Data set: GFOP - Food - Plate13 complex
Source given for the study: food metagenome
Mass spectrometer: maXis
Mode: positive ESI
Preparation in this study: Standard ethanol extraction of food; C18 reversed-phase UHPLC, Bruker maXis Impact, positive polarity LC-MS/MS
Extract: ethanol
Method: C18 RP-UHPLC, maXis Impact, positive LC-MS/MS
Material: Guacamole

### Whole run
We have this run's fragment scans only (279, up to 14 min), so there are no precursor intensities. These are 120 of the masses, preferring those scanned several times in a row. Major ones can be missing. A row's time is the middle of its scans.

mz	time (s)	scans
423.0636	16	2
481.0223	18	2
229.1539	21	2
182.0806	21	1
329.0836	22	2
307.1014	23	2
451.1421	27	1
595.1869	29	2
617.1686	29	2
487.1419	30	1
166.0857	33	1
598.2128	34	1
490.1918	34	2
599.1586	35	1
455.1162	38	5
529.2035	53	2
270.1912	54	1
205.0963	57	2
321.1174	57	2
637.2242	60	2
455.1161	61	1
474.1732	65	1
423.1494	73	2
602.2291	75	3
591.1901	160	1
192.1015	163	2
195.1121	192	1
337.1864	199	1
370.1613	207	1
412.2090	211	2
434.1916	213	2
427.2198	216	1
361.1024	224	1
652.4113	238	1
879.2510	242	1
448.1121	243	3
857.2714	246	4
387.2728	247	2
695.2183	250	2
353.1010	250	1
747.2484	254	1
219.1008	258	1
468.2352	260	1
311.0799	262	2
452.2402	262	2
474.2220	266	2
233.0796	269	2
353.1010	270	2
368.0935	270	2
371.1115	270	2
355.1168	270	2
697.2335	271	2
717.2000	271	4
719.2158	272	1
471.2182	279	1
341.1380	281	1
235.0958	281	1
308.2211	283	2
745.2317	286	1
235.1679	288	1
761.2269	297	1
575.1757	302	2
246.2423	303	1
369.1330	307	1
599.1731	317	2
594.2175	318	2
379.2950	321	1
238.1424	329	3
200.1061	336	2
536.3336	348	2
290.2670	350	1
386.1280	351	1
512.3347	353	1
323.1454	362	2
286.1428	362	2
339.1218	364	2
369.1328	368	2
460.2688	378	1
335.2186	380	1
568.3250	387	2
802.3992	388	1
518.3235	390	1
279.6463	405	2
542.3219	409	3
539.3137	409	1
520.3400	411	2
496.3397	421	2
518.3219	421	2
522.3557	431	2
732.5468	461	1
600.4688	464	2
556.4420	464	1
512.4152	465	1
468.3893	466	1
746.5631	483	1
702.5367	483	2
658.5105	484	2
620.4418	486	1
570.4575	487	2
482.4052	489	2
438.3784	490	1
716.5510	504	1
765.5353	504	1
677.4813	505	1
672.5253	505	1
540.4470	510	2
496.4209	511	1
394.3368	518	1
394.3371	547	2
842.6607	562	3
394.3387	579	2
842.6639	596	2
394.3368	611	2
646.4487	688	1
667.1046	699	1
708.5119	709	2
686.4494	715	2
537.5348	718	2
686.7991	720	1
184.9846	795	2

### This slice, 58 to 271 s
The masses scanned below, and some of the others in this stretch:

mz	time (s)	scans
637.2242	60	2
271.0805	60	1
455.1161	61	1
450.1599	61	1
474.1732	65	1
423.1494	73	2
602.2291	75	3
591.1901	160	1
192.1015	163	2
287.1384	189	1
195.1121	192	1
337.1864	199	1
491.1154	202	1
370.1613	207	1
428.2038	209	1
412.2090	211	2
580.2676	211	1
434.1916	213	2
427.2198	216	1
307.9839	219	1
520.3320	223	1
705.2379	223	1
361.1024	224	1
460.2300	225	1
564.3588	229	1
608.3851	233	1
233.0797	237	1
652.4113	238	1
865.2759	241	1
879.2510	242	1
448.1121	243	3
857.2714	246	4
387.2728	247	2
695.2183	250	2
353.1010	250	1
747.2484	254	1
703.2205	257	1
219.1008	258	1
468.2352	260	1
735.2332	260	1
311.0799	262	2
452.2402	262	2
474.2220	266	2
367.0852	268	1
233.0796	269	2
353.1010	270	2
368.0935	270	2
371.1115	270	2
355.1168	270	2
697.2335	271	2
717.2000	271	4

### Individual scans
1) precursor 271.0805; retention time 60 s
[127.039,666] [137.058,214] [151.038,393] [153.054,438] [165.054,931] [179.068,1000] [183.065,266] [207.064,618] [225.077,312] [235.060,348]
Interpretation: C12H15O7+; most likely C12H14O7 as [M+H]+. No structure assigned. Estimated probability 0.86.
Fragment ions: 235.060 C12H11O5+ loss of 2 H2O | 207.064 C11H11O4+ loss of CH2O2 + H2O | 183.065 C9H11O4+ loss of C3H4O3 | 165.054 C9H9O3+ | 153.054 C8H9O3+ | 151.038 C8H7O3+ | 137.058 C8H9O2+ | 127.039 C6H7O3+

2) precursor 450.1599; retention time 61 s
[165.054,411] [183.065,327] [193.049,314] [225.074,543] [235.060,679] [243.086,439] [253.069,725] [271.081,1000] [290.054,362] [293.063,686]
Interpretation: C18H28NO12+; most likely C18H24O12 as [M+NH4]+. No structure assigned. Estimated probability 0.88.
Fragment ions: 271.081 C12H15O7+ | 253.069 C12H13O6+ | 243.086 C11H15O6+ | 235.060 C12H11O5+ | 193.049 C10H9O4+ | 183.065 C9H11O4+ | 165.054 C9H9O3+

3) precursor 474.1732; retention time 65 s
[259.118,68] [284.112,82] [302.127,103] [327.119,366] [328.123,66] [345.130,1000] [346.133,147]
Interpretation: Likely Folinic acid, Nc1nc(=O)c2c([nH]1)NCC(CNc1ccc(C(=O)NC(CCC(=O)O)C(=O)O)cc1)N2C=O (C20H23N7O7, [M+H]+). Estimated probability 0.75. Class: Carboxylic acids and derivatives.
Ranked candidates for C20H23N7O7 [M+H]+: 0.75 Folinic acid, Nc1nc(=O)c2c([nH]1)NCC(CNc1ccc(C(=O)NC(CCC(=O)O)C(=O)O)cc1)N2C=O | 0.05 CN1C(=O)c2nc(N)nc(=O)n2CC1CNc1ccc(C(=O)NC(CCC(=O)O)C(=O)O)cc1 | 0.03 10-Formyltetrahydrofolate, Nc1nc2c(c(=O)[nH]1)NC(CN(C=O)c1ccc(C(=O)NC(CCC(=O)O)C(=O)O)cc1)CN2 | 0.17 something else
Fragment ions: 345.130 C15H17N6O4+

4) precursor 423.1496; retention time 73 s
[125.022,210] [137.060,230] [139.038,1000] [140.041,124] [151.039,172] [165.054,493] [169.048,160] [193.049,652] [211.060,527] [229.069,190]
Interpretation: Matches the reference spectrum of lamalbid. Formula C17H26O12, ion [M+H]+, structure COC(=O)C1=COC(OC2OC(CO)C(O)C(O)C2O)C2C1C(O)C(O)C2(C)O. No standard was run, so an isomer is possible. Class: Lipids and lipid-like molecules > Prenol lipids.
Fragment ions: 229.069 C10H13O6+ | 211.060 C10H11O5+ | 193.049 C10H9O4+ | 169.048 C8H9O4+ | 165.054 C9H9O3+ | 151.039 C8H7O3+ | 139.038 C7H7O3+ | 137.060 C8H9O2+ | 125.022 C6H5O3+

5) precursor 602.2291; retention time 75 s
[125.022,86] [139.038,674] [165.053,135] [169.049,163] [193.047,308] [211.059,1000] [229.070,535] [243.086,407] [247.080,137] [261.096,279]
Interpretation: C23H40NO17+; most likely C23H36O17 as [M+NH4]+. No structure assigned. Estimated probability 0.97.
Fragment ions: 261.096 C11H17O7+ | 247.080 C10H15O7+ | 243.086 C11H15O6+ | 229.070 C10H13O6+ | 211.059 C10H11O5+ | 169.049 C8H9O4+ | 139.038 C7H7O3+ | 125.022 C6H5O3+

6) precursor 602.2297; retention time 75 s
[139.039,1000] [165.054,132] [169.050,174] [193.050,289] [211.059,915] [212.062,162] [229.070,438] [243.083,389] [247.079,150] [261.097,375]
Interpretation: C23H40NO17+; most likely C23H36O17 as [M+NH4]+. No structure assigned. Estimated probability 0.98.
Fragment ions: 261.097 C11H17O7+ | 247.079 C10H15O7+ | 229.070 C10H13O6+ | 211.059 C10H11O5+ | 193.050 C10H9O4+ | 169.050 C8H9O4+ | 165.054 C9H9O3+ | 139.039 C7H7O3+

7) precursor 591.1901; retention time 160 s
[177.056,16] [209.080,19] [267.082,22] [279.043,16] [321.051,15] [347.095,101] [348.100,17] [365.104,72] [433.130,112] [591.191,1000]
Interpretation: Best ion formula, uncertain: C23H36NaO16+. Estimated probability 0.78.
Ranked candidates for C23H36O16 [M+Na]+: 0.16 COC(=O)C1=COC(OC2OC(COC3OC(CO)C(O)C(O)C3O)C(O)C(O)C2O)C2C(C)OC(O)CC12 | 0.04 COC(=O)C1=COC(OC2OC(COC3OC(CO)C(O)C(O)C3O)C(O)C(O)C2O)C2C1C(O)CC2(C)O | 0.03 COC(=O)C1=COC(OC2OC(COC3OC(CO)C(O)C(O)C3O)C(O)C(O)C2O)C2C(C)(O)CCC12O | 0.77 something else
Fragment ions: 591.191 precursor | 365.104 C12H22NaO11+ | 267.082 C11H16NaO6+ | 209.080 C11H13O4+

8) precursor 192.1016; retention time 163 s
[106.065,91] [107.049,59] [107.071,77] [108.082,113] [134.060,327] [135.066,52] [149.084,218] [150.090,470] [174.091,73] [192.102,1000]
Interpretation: Best ion formula, uncertain: C11H14NO2+. This spectrum alone may not be enough to confirm it.

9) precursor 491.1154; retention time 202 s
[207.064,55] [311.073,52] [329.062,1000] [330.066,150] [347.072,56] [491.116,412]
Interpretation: Best ion formula, uncertain: C21H24NaO12+. Estimated probability 0.61.
Fragment ions: 491.116 precursor | 347.072 C15H16NaO8+ | 329.062 C15H14NaO7+ | 311.073 C12H16NaO8+ | 207.064 C11H11O4+

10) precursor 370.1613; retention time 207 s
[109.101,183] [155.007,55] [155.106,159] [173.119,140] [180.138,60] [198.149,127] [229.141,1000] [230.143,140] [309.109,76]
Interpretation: A weak lead: LPE 9:1;O, C14H28NO8P, [M+H]+. Estimated probability 0.67.
Fragment ions: 309.109 C12H22O7P+ loss of C2H7NO | 229.141 C12H21O4+ | 198.149 C11H20NO2+ | 180.138 C11H18NO+ | 173.119 C12H15N+• | 155.106 C9H15O2+ | 109.101 C8H13+

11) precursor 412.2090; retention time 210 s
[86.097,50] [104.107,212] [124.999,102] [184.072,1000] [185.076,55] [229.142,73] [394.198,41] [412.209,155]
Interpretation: A weak lead: LPC 9:1;O, C17H34NO8P, [M+H]+. Estimated probability 0.51.
Fragment ions: 412.209 precursor | 394.198 C17H33NO7P+ loss of H2O | 229.142 C12H21O4+ | 184.072 C5H15NO4P+ | 124.999 C2H6O4P+ | 104.107 C5H14NO+ | 86.097 C5H12N+

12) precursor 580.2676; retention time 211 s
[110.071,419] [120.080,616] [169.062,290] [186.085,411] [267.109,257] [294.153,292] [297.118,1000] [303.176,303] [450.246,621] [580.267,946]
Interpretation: Fragments with one fitting formula: 120.080 C8H10N+. Often a marker: 120.080 (phenylalanine immonium); isomers are possible. Formula: undetermined. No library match.

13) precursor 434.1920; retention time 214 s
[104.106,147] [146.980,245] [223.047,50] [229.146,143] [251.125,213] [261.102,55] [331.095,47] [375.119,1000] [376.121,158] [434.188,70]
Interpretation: Appears at about the same time as scan 11, and the two masses fit one molecule, C17H34NO8P, as [M+H]+ there and [M+Na]+ here. The ion is then C17H34NNaO8P+.
Fragment ions: 434.188 precursor | 375.119 C14H25NaO8P+ loss of C3H9N | 229.146 C15H19NO+• | 146.980 C2H5NaO4P+ | 104.106 C5H14NO+

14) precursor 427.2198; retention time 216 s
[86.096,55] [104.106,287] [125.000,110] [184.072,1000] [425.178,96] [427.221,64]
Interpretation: Fragments with one fitting formula: 104.106 C5H14NO+, 86.096 C5H12N+. Often a marker: 104.106 (choline); isomers are possible. Formula: undetermined. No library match.

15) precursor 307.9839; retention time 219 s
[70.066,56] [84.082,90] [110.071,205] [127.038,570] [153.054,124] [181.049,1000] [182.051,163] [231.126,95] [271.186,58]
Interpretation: Formula candidates: C9H8Cl2N3O5+ 0.17. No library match.

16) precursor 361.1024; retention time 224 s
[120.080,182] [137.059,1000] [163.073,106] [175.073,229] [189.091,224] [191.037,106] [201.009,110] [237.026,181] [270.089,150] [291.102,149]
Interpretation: Fragments with one fitting formula: 120.080 C8H10N+. Often a marker: 120.080 (phenylalanine immonium); isomers are possible. Formula: undetermined. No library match.

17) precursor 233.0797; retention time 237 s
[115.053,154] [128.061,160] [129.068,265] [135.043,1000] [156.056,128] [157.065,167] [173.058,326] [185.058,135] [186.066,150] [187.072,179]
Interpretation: C13H13O4+; most likely C13H12O4 as [M+H]+. No structure assigned. Estimated probability 0.75. Class: Benzodioxoles.
Ranked candidates: 0.08 Samin, OC1OCC2C(c3ccc4c(c3)OCO4)OCC12 as [M+H-H2O]+ | 0.04 O=C1CC(C=Cc2ccc3c(c2)OCO3)CO1 as [M+H]+ (in silico) | 0.04 5-(1,3-benzodioxol-5-yl)-3-methylpenta-2,4-dienoic acid, CC(C=Cc1ccc2c(c1)OCO2)=CC(=O)O as [M+H]+ | 0.84 something else
Fragment ions: 186.066 C12H10O2+• | 173.058 C11H9O2+ loss of C2H4O2 | 157.065 C11H9O+ loss of C2H4O3 | 156.056 C11H8O+• | 135.043 C8H7O2+ loss of C5H6O2 | 128.061 C10H8+• | 115.053 C9H7+

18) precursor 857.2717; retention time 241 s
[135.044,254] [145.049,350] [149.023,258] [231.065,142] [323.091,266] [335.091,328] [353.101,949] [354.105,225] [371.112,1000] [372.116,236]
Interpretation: Tentatively O=C(c1ccc2c(c1)OCO2)C1COC(c2ccc3c(c2)OCO3)C1COC1OC(CO)C(OC2OC(CO)C(OC3OC(CO)C(O)C(O)C3O)C(O)C2O)C(O)C1O or a related isomer (C38H48O22, [M+H]+). Estimated probability 0.52.
Fragment ions: 371.112 C20H19O7+ | 353.101 C20H17O6+ | 335.091 C20H15O5+ | 323.091 C19H15O5+ | 231.065 C13H11O4+ | 149.023 C8H5O3+ | 145.049 C6H9O4+ | 135.044 C8H7O2+

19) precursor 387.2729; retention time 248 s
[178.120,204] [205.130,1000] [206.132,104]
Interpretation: The ion is C20H36N4NaO2+. Estimated probability 0.98.
Fragment ions: 205.130 C10H18N2NaO+ | 178.120 C9H17NNaO+

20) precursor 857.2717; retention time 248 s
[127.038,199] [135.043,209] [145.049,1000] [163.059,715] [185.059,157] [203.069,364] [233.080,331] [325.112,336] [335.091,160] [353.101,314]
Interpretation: Tentatively OCC1OC(OCC2OC(Oc3cc4c(cc3C3OCC5C(c6ccc7c(c6)OCO7)OCC35)OCO4)C(OC3OC(CO)C(O)C(O)C3O)C(O)C2O)C(O)C(O)C1O or a related isomer (C38H48O22, [M+H]+). Estimated probability 0.52.
Ranked candidates for C38H48O22 [M+H]+: 0.27 OCC1OC(OCC2OC(Oc3cc4c(cc3C3OCC5C(c6ccc7c(c6)OCO7)OCC35)OCO4)C(OC3OC(CO)C(O)C(O)C3O)C(O)C2O)C(O)C(O)C1O | 0.12 OCC1OC(OCC2OC(Oc3cc4c(cc3C3OCC5C(c6ccc7c(c6)OCO7)OCC35)OCO4)C(O)C(OC3OC(CO)C(O)C(O)C3O)C2O)C(O)C(O)C1O | 0.07 OCC1OC(OCC2OC(OCC3OC(Oc4cc5c(cc4C4OCC6C(c7ccc8c(c7)OCO8)OCC46)OCO5)C(O)C(O)C3O)C(O)C(O)C2O)C(O)C(O)C1O | 0.54 something else
Fragment ions: 353.101 C20H17O6+ | 335.091 C20H15O5+ | 325.112 C12H21O10+ | 233.080 C13H13O4+ | 203.069 C12H11O3+ | 185.059 C12H9O2+ | 163.059 C6H11O5+ | 145.049 C6H9O4+ | 135.043 C8H7O2+ | 127.038 C6H7O3+

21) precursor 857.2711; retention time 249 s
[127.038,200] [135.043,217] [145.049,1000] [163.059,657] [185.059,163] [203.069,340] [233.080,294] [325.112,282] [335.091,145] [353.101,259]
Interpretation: Tentatively OCC1OC(OCC2OC(Oc3cc4c(cc3C3OCC5C(c6ccc7c(c6)OCO7)OCC35)OCO4)C(OC3OC(CO)C(O)C(O)C3O)C(O)C2O)C(O)C(O)C1O or a related isomer (C38H48O22, [M+H]+). Estimated probability 0.52.
Ranked candidates for C38H48O22 [M+H]+: 0.27 OCC1OC(OCC2OC(Oc3cc4c(cc3C3OCC5C(c6ccc7c(c6)OCO7)OCC35)OCO4)C(OC3OC(CO)C(O)C(O)C3O)C(O)C2O)C(O)C(O)C1O | 0.12 OCC1OC(OCC2OC(Oc3cc4c(cc3C3OCC5C(c6ccc7c(c6)OCO7)OCC35)OCO4)C(O)C(OC3OC(CO)C(O)C(O)C3O)C2O)C(O)C(O)C1O | 0.07 OCC1OC(OCC2OC(OCC3OC(Oc4cc5c(cc4C4OCC6C(c7ccc8c(c7)OCO8)OCC46)OCO5)C(O)C(O)C3O)C(O)C(O)C2O)C(O)C(O)C1O | 0.54 something else
Fragment ions: 353.101 C20H17O6+ | 335.091 C20H15O5+ | 325.112 C12H21O10+ | 233.080 C13H13O4+ | 203.069 C12H11O3+ | 185.059 C12H9O2+ | 163.059 C6H11O5+ | 145.049 C6H9O4+ | 135.043 C8H7O2+ | 127.038 C6H7O3+

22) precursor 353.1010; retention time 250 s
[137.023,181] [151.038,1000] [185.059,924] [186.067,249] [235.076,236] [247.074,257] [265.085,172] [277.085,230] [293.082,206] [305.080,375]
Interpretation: The ion is C20H17O6+. Estimated probability 1.00.
Fragment ions: 305.080 C19H13O4+ loss of CH4O2 | 293.082 C18H13O4+ loss of C2H4O2 | 277.085 C18H13O3+ loss of C2H4O3 | 265.085 C17H13O3+ loss of C3H4O3 | 247.074 C17H11O2+ | 235.076 C16H11O2+ | 186.067 C12H10O2+• | 185.059 C12H9O2+ | 151.038 C8H7O3+ | 137.023 C7H5O3+

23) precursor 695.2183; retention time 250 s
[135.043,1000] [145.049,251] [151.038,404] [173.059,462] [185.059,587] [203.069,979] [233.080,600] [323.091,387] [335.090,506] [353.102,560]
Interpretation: C32H39O17+; most likely C32H38O17 as [M+H]+. No structure assigned. Estimated probability 0.98. Class: Lignan glycosides.
Ranked candidates for C32H38O17 [M+H]+: 0.20 Neocuscutoside C, OCC1OC(OCC2OC(Oc3cc4c(cc3C3OCC5C(c6ccc7c(c6)OCO7)OCC35)OCO4)C(O)C(O)C2O)C(O)C(O)C1O | 0.16 Sesaminol glucosyl-(1->2)-glucoside, OCC1OC(OC2C(Oc3cc4c(cc3C3OCC5C(c6ccc7c(c6)OCO7)OCC35)OCO4)OC(CO)C(O)C2O)C(O)C(O)C1O | 0.07 OCC1OC(OC2C(CO)OC(Oc3cc4c(cc3C3OCC5C(c6ccc7c(c6)OCO7)OCC35)OCO4)C(O)C2O)C(O)C(O)C1O | 0.04 OCC1OC(OC2C(O)C(CO)OC(Oc3cc4c(cc3C3OCC5C(c6ccc7c(c6)OCO7)OCC35)OCO4)C2O)C(O)C(O)C1O | 0.53 something else
Fragment ions: 353.102 C20H17O6+ | 335.090 C20H15O5+ | 323.091 C19H15O5+ | 233.080 C13H13O4+ | 203.069 C12H11O3+ | 185.059 C12H9O2+ | 173.059 C11H9O2+ | 151.038 C8H7O3+ | 145.049 C6H9O4+ | 135.043 C8H7O2+

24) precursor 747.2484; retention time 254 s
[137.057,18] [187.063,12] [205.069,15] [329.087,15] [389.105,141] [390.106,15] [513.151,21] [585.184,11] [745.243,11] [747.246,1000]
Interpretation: C34H44NaO17+; most likely C34H44O17 as [M+Na]+. No structure assigned. Estimated probability 0.96. Class: Lignan glycosides.
Fragment ions: 329.087 C14H17O9+ | 137.057 C6H10NaO2+

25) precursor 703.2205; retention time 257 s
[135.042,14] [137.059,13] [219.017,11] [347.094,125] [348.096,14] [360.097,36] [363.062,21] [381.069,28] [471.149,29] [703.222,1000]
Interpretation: C32H40NaO16+; most likely C32H40O16 as [M+Na]+. No structure assigned. Estimated probability 0.98.
Ranked candidates for C32H40O16 [M+Na]+: 0.19 COc1cc(C2OCC3C(c4ccc5c(c4)OCO5)OCC23)ccc1OC1OC(COC2OC(CO)C(O)C(O)C2O)C(O)C(O)C1O (in silico) | 0.04 COc1cc(C2OCC3C(c4ccc5c(c4)OCO5)OCC23)ccc1OC1OC(CO)C(O)C(O)C1OC1OC(CO)C(O)C(O)C1O (in silico) | 0.77 something else
Fragment ions: 703.222 precursor | 137.059 C8H9O2+ | 135.042 C6H8NaO2+

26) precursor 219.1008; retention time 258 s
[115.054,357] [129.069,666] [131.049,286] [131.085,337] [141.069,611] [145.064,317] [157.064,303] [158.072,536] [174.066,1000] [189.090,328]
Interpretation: The ion is C13H15O3+. Estimated probability 1.00.
Fragment ions: 189.090 C12H13O2+ loss of CH2O | 174.066 C11H10O2+• | 158.072 C11H10O+• | 157.064 C11H9O+ loss of C2H6O2 | 145.064 C10H9O+ loss of C3H6O2 | 141.069 C11H9+ loss of C2H6O3 | 131.085 C10H11+ loss of C3H4O3 | 131.049 C9H7O+ loss of C4H8O2 | 129.069 C10H9+ loss of C3H6O3 | 115.054 C9H7+

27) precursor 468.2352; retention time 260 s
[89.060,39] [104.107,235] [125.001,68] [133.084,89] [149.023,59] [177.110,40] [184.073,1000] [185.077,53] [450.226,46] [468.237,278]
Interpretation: A weak lead: LPC 12:2;O2, C20H38NO9P, [M+H]+. Estimated probability 0.73.
Fragment ions: 468.237 precursor | 450.226 C20H37NO8P+ loss of H2O | 184.073 C5H15NO4P+ | 149.023 C8H5O3+ | 104.107 C5H14NO+

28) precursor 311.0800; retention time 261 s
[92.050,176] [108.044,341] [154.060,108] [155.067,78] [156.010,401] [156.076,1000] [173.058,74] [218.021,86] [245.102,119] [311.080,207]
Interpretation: Likely Sulfadimethoxine, COc1cc(NS(=O)(=O)c2ccc(N)cc2)nc(OC)n1 (C12H14N4O4S, [M+H]+). Estimated probability 0.79. Class: Benzene and substituted derivatives.
Ranked candidates for C12H14N4O4S [M+H]+: 0.79 Sulfadimethoxine, COc1cc(NS(=O)(=O)c2ccc(N)cc2)nc(OC)n1 | 0.09 sulphamoprine, COc1cc(OC)nc(NS(=O)(=O)c2ccc(N)cc2)n1 | 0.05 Sulfadoxine, COc1ncnc(NS(=O)(=O)c2ccc(N)cc2)c1OC | 0.07 something else
Fragment ions: 311.080 precursor | 245.102 C12H13N4O2+ loss of H2O2S | 218.021 C6H8N3O4S+ loss of C6H7N | 156.076 C6H10N3O2+ | 156.010 C6H6NO2S+ | 154.060 C6H8N3O2+ | 108.044 C6H6NO+ | 92.050 C6H6N+

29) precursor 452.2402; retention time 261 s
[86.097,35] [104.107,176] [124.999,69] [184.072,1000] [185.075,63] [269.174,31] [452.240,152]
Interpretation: A weak lead: LPC 12:2;O, C20H38NO8P, [M+H]+. Estimated probability 0.80.
Fragment ions: 452.240 precursor | 184.072 C5H15NO4P+ | 124.999 C2H6O4P+ | 104.107 C5H14NO+

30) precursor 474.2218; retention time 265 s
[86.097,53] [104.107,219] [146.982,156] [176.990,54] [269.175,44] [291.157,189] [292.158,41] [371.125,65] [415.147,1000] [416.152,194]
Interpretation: Comes out with scan 29, and the two masses fit one molecule, C20H38NO8P, as [M+H]+ there and [M+Na]+ here. A weak lead: LPC 12:2;O, C20H38NO8P, [M+Na]+. Estimated probability 0.71.
Fragment ions: 415.147 C17H29NaO8P+ loss of C3H9N | 269.175 C15H25O4+ | 146.982 C2H5NaO4P+ | 104.107 C5H14NO+ | 86.097 C5H12N+

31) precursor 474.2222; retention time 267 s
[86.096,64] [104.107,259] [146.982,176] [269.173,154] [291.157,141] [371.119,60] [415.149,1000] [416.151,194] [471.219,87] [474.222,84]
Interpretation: Elutes with scan 29, and together they fit one molecule, C20H38NO8P, as [M+H]+ there and [M+Na]+ here. A weak lead: LPC 12:2;O, C20H38NO8P, [M+Na]+. This scan alone may not settle the call. Estimated probability 0.69.
Fragment ions: 474.222 precursor | 415.149 C17H29NaO8P+ loss of C3H9N | 146.982 C2H5NaO4P+ | 104.107 C5H14NO+ | 86.096 C5H12N+

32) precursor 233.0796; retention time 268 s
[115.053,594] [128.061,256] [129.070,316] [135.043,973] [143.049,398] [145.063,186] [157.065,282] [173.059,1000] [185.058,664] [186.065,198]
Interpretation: C13H13O4+; most likely C13H12O4 as [M+H]+. No structure assigned. Estimated probability 0.76. Class: Benzodioxoles.
Ranked candidates: 0.08 Samin, OC1OCC2C(c3ccc4c(c3)OCO4)OCC12 as [M+H-H2O]+ | 0.04 O=C1CC(C=Cc2ccc3c(c2)OCO3)CO1 as [M+H]+ (in silico) | 0.04 5-(1,3-benzodioxol-5-yl)-3-methylpenta-2,4-dienoic acid, CC(C=Cc1ccc2c(c1)OCO2)=CC(=O)O as [M+H]+ | 0.84 something else
Fragment ions: 185.058 C12H9O2+ loss of CH4O2 | 173.059 C11H9O2+ loss of C2H4O2 | 157.065 C11H9O+ loss of C2H4O3 | 143.049 C10H7O+ loss of C3H6O3 | 135.043 C8H7O2+ loss of C5H6O2 | 129.070 C10H9+ | 128.061 C10H8+• | 115.053 C9H7+

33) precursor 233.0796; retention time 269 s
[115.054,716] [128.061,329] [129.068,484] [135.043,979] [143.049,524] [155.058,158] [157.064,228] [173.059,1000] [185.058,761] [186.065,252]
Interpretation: The ion is C13H13O4+. Estimated probability 1.00. Class: Benzodioxoles.
Fragment ions: 185.058 C12H9O2+ loss of CH4O2 | 173.059 C11H9O2+ loss of C2H4O2 | 157.064 C11H9O+ loss of C2H4O3 | 143.049 C10H7O+ loss of C3H6O3 | 135.043 C8H7O2+ loss of C5H6O2 | 129.068 C10H9+ | 128.061 C10H8+• | 115.054 C9H7+

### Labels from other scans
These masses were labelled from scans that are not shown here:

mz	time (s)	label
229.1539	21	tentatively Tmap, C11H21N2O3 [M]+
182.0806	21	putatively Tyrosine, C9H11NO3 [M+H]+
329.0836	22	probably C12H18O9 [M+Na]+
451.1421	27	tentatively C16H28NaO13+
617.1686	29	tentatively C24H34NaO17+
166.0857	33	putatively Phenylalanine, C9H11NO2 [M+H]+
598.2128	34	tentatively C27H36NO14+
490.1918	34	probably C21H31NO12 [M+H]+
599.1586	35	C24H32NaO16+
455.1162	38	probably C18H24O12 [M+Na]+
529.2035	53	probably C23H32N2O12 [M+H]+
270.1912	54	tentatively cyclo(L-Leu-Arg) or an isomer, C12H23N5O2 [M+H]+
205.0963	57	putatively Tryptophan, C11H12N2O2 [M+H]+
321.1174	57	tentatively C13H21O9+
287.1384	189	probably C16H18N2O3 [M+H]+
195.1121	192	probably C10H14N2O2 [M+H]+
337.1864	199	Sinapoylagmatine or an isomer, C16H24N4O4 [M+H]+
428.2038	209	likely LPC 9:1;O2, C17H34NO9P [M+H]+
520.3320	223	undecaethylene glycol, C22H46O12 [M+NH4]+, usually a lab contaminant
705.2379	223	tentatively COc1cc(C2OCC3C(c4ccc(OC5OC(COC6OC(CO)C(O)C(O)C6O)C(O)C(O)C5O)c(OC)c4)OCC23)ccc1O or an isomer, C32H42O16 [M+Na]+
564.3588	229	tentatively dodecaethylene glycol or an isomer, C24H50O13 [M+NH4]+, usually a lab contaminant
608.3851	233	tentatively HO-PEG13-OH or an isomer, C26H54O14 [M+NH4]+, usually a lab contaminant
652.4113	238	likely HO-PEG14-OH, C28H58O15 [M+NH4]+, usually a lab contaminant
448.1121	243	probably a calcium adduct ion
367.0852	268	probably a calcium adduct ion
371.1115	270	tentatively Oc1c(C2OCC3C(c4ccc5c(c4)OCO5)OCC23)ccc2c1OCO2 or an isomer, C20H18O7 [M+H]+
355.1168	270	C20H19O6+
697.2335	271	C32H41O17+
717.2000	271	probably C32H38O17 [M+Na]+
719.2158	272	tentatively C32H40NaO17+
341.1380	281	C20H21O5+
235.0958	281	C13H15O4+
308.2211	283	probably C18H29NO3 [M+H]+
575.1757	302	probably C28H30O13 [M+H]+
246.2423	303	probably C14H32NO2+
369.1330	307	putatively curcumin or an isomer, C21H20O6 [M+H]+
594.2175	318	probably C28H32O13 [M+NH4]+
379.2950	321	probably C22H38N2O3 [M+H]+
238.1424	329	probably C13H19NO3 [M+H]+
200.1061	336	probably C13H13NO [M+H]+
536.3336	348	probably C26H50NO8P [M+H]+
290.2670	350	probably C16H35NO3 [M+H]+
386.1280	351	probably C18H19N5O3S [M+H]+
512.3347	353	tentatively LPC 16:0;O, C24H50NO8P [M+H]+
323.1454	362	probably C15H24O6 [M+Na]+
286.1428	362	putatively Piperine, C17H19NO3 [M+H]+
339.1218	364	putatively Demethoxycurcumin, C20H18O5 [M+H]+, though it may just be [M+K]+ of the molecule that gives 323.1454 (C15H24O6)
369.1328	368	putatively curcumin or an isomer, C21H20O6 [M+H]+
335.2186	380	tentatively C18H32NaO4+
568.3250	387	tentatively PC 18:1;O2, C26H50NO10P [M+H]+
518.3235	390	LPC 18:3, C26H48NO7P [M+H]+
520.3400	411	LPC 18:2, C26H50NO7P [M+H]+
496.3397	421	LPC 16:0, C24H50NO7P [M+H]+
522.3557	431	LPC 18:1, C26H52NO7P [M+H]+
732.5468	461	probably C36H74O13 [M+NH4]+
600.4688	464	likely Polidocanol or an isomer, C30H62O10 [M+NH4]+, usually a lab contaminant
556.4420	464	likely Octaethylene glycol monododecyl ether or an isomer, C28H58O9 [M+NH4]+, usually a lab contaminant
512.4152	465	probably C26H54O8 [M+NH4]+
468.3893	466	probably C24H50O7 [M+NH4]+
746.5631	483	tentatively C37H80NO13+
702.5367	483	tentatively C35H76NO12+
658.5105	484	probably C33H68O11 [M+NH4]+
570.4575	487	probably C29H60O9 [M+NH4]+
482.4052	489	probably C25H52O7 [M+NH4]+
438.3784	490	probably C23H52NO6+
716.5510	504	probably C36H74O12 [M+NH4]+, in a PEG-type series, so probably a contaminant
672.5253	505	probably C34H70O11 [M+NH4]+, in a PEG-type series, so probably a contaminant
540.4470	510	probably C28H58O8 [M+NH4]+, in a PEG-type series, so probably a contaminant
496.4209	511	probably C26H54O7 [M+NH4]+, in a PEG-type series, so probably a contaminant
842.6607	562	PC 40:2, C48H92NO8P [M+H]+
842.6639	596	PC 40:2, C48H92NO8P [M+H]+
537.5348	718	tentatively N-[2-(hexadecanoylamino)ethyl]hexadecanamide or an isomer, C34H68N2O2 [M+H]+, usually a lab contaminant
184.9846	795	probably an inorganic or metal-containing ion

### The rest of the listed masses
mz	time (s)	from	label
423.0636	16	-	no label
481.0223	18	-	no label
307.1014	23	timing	probably [M+H]+ of the molecule that gives 329.0836 (C12H18O9)
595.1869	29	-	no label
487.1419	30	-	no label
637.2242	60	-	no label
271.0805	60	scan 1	probably C12H14O7 [M+H]+
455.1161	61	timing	probably [M+Na]+ of the molecule that gives 450.1599 (C18H24O12)
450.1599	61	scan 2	probably C18H24O12 [M+NH4]+
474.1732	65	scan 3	likely Folinic acid, C20H23N7O7 [M+H]+
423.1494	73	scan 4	putatively lamalbid or an isomer, C17H26O12 [M+H]+
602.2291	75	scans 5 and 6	probably C23H36O17 [M+NH4]+
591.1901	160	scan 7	tentatively C23H36NaO16+
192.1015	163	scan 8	tentatively C11H14NO2+
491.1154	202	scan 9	tentatively C21H24NaO12+
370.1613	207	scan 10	tentatively LPE 9:1;O, C14H28NO8P [M+H]+
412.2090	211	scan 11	tentatively LPC 9:1;O, C17H34NO8P [M+H]+
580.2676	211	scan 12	no label
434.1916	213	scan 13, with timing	probably [M+Na]+ of the molecule that gives 412.2090 (tentatively LPC 9:1;O)
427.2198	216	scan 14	no label
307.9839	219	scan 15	no label
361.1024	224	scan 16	no label
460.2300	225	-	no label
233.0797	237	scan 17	probably C13H12O4 [M+H]+
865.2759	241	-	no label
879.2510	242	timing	probably [M+Na]+ of the molecule that gives 857.2714 (C38H48O22)
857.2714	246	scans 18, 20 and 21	tentatively O=C(c1ccc2c(c1)OCO2)C1COC(c2ccc3c(c2)OCO3)C1COC1OC(CO)C(OC2OC(CO)C(OC3OC(CO)C(O)C(O)C3O)C(O)C2O)C(O)C1O or an isomer, C38H48O22 [M+H]+
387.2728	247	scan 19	C20H36N4NaO2+
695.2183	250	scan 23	probably C32H38O17 [M+H]+
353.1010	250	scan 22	C20H17O6+
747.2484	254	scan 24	probably C34H44O17 [M+Na]+
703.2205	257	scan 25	probably C32H40O16 [M+Na]+
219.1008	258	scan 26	C13H15O3+
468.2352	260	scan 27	tentatively LPC 12:2;O2, C20H38NO9P [M+H]+
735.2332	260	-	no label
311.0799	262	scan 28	likely Sulfadimethoxine, C12H14N4O4S [M+H]+, often an added standard
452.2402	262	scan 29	tentatively LPC 12:2;O, C20H38NO8P [M+H]+
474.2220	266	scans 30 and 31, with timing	probably [M+Na]+ of the molecule that gives 452.2402 (tentatively LPC 12:2;O)
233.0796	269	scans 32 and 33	probably C13H12O4 [M+H]+
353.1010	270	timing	probably [M+H-H2O]+ of the molecule that gives 371.1115 (C20H18O7)
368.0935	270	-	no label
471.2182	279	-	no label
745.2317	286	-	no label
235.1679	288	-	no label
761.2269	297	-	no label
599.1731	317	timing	probably [M+Na]+ of the molecule that gives 594.2175 (C28H32O13)
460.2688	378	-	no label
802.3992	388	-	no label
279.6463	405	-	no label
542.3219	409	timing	probably [M+Na]+ of the molecule that gives 520.3400 (LPC 18:2)
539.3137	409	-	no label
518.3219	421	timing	probably [M+Na]+ of the molecule that gives 496.3397 (LPC 16:0)
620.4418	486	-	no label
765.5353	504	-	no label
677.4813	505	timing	probably [M+Na]+ of the molecule that gives 672.5253 (C34H70O11), in a PEG-type series, so probably a contaminant
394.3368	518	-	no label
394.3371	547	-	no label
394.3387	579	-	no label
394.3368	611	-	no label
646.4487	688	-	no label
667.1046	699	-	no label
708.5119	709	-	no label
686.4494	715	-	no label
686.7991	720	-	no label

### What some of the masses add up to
- At 22 s, 2 masses probably come from one molecule, C12H18O9: 329.0836 [M+Na]+ and 307.1014 [M+H]+.
- At 61 s, 2 masses probably come from one molecule, C18H24O12: 450.1599 [M+NH4]+ and 455.1161 [M+Na]+.
- At 211 s, 2 masses probably come from one molecule, tentatively LPC 9:1;O (C17H34NO8P): 412.2090 [M+H]+ and 434.1916 [M+Na]+.
- At 246 s, 2 masses probably come from one molecule, tentatively O=C(c1ccc2c(c1)OCO2)C1COC(c2ccc3c(c2)OCO3)C1COC1OC(CO)C(OC2OC(CO)C(OC3OC(CO)C(O)C(O)C3O)C(O)C2O)C(O)C1O or an isomer (C38H48O22): 857.2714 [M+H]+ and 879.2510 [M+Na]+.
- At 262 s, 2 masses probably come from one molecule, tentatively LPC 12:2;O (C20H38NO8P): 452.2402 [M+H]+ and 474.2220 [M+Na]+.
- At 270 s, 2 masses probably come from one molecule, tentatively Oc1c(C2OCC3C(c4ccc5c(c4)OCO5)OCC23)ccc2c1OCO2 or an isomer (C20H18O7): 371.1115 [M+H]+ and 353.1010 [M+H-H2O]+.
- At 318 s, 2 masses probably come from one molecule, C28H32O13: 594.2175 [M+NH4]+ and 599.1731 [M+Na]+.
- At 411 s, 2 masses probably come from one molecule, LPC 18:2 (C26H50NO7P): 520.3400 [M+H]+ and 542.3219 [M+Na]+.
- At 421 s, 2 masses probably come from one molecule, LPC 16:0 (C24H50NO7P): 496.3397 [M+H]+ and 518.3219 [M+Na]+.
- At 505 s, 2 masses probably come from one molecule, C34H70O11, in a PEG-type series, so probably a contaminant: 672.5253 [M+NH4]+ and 677.4813 [M+Na]+.